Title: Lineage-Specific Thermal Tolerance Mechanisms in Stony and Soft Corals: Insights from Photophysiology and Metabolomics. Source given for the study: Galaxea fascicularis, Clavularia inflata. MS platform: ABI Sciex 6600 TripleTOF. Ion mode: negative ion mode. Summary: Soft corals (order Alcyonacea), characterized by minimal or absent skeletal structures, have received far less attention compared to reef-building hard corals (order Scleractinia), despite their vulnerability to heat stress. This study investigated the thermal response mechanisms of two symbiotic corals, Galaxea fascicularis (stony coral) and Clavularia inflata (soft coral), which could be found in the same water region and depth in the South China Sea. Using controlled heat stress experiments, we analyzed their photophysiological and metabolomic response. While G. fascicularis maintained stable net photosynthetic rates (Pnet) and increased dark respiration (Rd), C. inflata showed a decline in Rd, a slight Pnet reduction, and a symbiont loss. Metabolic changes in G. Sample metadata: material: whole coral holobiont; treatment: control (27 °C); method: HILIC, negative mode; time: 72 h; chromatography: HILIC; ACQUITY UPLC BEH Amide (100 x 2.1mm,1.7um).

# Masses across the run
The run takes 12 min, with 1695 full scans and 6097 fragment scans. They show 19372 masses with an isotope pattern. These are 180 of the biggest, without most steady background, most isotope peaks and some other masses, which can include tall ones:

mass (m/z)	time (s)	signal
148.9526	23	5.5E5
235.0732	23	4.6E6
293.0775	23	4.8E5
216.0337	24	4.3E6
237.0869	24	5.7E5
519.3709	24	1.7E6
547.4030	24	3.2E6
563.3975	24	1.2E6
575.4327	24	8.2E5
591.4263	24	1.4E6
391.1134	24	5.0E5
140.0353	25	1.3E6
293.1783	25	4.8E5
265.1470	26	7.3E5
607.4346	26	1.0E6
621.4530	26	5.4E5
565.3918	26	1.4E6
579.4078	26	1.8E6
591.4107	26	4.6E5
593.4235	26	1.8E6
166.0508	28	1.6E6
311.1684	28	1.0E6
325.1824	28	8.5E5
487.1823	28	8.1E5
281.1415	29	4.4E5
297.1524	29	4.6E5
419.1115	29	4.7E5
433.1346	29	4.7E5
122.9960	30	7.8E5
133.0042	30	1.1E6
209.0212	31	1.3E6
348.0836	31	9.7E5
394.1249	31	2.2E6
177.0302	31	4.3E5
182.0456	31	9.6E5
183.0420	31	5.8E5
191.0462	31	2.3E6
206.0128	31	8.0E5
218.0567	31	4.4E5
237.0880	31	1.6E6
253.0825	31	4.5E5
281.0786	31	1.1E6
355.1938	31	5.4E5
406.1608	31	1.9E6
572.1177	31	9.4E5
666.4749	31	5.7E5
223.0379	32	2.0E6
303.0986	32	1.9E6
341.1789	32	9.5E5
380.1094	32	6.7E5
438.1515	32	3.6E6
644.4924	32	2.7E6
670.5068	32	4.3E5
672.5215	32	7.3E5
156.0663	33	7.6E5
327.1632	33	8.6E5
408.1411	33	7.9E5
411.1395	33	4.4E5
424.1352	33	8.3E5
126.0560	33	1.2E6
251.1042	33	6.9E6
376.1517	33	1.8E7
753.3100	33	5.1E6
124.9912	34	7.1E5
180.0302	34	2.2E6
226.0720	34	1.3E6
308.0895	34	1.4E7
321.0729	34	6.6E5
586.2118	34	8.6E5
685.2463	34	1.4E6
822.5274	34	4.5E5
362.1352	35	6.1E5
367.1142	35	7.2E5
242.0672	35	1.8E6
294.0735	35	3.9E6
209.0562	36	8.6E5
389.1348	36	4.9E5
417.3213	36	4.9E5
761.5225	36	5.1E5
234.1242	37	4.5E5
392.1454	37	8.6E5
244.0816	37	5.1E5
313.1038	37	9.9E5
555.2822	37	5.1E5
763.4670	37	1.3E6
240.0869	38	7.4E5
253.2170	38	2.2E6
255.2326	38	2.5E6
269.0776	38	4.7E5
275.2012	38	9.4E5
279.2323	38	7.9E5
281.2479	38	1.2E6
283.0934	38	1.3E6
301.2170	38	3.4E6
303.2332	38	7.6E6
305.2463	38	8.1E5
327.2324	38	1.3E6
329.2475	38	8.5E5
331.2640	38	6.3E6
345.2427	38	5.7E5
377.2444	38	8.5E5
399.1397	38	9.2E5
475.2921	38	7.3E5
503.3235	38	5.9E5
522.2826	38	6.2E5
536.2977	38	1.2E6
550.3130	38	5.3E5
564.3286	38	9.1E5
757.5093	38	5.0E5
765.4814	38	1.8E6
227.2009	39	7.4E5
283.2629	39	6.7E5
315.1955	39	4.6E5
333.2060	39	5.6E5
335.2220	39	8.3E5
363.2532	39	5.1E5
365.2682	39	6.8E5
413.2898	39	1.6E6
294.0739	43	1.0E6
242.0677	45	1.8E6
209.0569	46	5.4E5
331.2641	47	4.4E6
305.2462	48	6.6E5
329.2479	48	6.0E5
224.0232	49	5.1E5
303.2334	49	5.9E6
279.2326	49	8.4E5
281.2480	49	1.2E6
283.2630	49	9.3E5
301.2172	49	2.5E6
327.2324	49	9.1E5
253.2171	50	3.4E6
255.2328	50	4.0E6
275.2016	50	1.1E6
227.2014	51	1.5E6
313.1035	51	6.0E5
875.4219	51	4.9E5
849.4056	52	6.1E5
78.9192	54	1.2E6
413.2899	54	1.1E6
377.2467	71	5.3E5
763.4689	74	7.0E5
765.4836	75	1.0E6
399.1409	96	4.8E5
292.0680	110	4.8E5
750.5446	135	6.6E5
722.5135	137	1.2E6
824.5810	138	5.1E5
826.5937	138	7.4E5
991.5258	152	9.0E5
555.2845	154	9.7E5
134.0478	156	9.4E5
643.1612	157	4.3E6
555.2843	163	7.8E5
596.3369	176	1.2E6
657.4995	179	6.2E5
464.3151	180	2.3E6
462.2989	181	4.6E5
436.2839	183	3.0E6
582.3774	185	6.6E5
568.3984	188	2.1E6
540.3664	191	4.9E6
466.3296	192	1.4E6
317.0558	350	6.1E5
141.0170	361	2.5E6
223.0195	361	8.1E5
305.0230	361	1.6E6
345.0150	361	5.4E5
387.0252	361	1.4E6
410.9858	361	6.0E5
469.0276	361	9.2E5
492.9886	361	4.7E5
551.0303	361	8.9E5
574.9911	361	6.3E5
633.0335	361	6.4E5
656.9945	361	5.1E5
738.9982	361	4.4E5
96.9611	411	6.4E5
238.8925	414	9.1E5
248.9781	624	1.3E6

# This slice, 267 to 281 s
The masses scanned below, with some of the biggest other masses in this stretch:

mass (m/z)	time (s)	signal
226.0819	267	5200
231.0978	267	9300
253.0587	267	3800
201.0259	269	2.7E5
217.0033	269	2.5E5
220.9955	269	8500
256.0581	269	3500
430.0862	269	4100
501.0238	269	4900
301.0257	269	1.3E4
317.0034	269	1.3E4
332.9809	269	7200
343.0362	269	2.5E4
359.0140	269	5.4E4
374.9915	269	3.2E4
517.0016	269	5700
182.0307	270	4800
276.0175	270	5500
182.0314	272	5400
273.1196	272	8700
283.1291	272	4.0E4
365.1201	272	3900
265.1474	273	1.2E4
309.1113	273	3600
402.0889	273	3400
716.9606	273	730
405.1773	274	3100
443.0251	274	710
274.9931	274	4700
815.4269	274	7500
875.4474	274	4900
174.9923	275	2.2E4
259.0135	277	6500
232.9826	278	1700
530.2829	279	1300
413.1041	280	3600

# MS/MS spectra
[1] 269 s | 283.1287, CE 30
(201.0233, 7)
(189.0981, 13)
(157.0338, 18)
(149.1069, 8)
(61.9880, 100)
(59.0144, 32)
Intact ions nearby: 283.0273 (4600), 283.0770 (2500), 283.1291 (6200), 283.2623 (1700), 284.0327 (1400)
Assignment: Small ions: 59.0144 C2H3O2-. Candidate ion formulas, none certain: C13H19N2O5-, score 0.40. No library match. The spectrum may be mixed.

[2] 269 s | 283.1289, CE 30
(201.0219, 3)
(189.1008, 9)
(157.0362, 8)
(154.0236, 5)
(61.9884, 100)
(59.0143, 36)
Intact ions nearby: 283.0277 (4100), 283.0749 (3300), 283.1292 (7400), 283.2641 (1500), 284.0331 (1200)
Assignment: Small ions: 59.0143 C2H3O2-. Candidate ion formulas, none certain: C13H19N2O5-, score 0.63. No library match. The spectrum may be mixed.

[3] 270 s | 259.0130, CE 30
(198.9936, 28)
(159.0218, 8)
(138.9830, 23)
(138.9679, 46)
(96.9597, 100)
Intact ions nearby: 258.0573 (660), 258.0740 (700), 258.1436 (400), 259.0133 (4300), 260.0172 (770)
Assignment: Composition C6H11O9S-; not identified further.

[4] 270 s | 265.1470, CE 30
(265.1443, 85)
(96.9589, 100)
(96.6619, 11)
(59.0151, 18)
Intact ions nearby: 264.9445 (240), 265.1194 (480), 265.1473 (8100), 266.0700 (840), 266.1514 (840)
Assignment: Likely Dodecyl sulfate, CCCCCCCCCCCCOS(=O)(=O)O or a close isomer (C12H26O4S, [M-H]-). Likely class: Organic sulfuric acids and derivatives.
Possible structures for C12H26O4S [M-H]- (probability):
Dodecyl sulfate, CCCCCCCCCCCCOS(=O)(=O)O (47%)
other (53%)

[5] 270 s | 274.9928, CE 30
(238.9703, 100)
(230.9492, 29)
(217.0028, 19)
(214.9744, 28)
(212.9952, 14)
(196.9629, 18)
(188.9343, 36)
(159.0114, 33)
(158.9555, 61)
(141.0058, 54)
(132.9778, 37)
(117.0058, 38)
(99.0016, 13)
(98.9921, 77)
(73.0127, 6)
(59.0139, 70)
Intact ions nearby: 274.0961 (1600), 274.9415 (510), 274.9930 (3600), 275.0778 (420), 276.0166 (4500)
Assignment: Reads as inorganic or metal-containing ion. A better scan would help confirm this.

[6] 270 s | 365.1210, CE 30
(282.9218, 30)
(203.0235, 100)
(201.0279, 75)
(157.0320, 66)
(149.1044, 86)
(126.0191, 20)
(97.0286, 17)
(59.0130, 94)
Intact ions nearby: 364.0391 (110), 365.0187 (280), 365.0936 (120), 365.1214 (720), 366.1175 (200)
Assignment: Small ions: 59.0130 C2H3O2-. Formula: undetermined. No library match.

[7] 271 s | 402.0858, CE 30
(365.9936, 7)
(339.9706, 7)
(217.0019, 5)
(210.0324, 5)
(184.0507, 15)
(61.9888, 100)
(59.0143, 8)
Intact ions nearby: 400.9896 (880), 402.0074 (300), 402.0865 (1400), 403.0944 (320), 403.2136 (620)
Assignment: Small ions: 59.0143 C2H3O2-. Candidate ion formulas, none certain: C16H20NO9S-, score 0.37. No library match.

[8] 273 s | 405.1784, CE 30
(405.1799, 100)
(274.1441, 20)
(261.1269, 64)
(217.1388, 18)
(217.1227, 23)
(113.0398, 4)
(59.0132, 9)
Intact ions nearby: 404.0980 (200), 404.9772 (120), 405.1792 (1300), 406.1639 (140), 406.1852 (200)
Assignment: C19H25N4O6-; most likely C19H26N4O6 as [M-H]-. No structure assigned. A better scan would help confirm this.
Possible structures for C19H26N4O6 [M-H]- (probability):
NC(CO)C(=O)NCC(=O)N1CCCC1C(=O)NC(Cc1ccccc1)C(=O)O (in silico) (11%)
other (89%)

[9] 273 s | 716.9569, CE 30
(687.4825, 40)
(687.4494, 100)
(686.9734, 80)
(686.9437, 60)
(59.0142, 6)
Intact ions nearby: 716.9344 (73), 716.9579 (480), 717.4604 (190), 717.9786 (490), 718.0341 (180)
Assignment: Mass differences fit CH2O to 686.9437. Small ions: 59.0142 C2H3O2-. Formula: undetermined. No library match.

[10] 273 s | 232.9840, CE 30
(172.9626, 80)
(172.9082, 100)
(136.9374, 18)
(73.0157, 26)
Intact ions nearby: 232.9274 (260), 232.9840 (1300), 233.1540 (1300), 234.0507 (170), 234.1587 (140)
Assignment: Reads as inorganic or metal-containing ion. A better scan would help confirm this. The spectrum may be mixed.

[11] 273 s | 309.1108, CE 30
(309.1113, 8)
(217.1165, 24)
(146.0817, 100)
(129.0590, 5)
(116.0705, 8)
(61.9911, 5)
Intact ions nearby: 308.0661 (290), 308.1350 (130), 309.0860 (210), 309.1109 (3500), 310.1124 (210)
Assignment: C11H21N2O6S-; most likely C11H22N2O6S as [M-H]-. No structure assigned. Likely class: Carboxylic acids and derivatives. A better scan would help confirm this.
Possible structures for C11H22N2O6S [M-H]- (probability):
CC(C)(CO)C(O)C(=O)NCCC(=O)NCCS(=O)O (in silico) (20%)
other (80%)

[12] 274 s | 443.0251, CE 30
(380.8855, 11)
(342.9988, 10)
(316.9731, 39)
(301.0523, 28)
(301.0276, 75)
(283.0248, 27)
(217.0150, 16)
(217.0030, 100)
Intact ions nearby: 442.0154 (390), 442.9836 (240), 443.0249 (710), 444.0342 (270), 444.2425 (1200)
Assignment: Candidate ion formulas, none certain: C12H17N2O12P2-, score 0.11. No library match.

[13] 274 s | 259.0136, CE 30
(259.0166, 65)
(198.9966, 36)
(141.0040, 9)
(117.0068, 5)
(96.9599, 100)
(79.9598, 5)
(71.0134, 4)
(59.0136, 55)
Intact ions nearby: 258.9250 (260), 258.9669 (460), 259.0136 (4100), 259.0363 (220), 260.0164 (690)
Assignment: Small ions: 59.0136 C2H3O2-. Candidate ion formulas, none certain: C7H7N4O5S-, score 0.62. Top candidate: [M-H]- of C7H8N4O5S. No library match.

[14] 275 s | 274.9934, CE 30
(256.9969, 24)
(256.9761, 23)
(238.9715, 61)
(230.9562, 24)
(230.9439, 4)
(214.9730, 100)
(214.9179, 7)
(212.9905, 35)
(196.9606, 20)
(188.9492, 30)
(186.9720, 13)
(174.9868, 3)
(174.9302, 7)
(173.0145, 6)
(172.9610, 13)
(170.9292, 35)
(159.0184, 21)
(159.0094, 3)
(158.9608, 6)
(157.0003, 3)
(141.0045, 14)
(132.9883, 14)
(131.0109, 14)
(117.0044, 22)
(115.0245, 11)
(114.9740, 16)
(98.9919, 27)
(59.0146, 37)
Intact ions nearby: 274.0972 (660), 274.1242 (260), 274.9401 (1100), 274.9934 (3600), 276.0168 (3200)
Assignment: Reads as inorganic or metal-containing ion. A better scan would help confirm this.

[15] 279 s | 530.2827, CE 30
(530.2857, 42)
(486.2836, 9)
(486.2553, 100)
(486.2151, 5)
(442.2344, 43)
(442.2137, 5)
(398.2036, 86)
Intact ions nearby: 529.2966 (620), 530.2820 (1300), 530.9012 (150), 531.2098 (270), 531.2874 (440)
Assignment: Formula: undetermined. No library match.

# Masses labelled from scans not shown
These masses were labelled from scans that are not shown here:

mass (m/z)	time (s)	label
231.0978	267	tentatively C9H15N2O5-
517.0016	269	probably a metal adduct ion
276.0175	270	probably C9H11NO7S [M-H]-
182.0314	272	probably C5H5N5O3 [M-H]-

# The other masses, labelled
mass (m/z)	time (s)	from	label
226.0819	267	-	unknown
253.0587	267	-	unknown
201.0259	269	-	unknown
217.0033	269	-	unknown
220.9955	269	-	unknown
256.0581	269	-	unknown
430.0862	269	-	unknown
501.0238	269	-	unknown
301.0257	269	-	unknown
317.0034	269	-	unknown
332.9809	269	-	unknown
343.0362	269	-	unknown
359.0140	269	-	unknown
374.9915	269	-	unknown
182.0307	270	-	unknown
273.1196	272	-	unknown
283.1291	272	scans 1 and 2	unknown
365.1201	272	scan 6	unknown
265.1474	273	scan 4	likely Dodecyl sulfate or an isomer, C12H26O4S [M-H]-, usually a lab contaminant
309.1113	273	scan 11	probably C11H22N2O6S [M-H]-
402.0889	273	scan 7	unknown
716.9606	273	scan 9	unknown
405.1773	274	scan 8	probably C19H26N4O6 [M-H]-
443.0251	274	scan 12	unknown
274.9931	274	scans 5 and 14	probably an inorganic or metal-containing ion
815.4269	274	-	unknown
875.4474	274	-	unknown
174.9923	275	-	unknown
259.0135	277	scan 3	C6H11O9S-
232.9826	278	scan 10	probably an inorganic or metal-containing ion
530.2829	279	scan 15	unknown
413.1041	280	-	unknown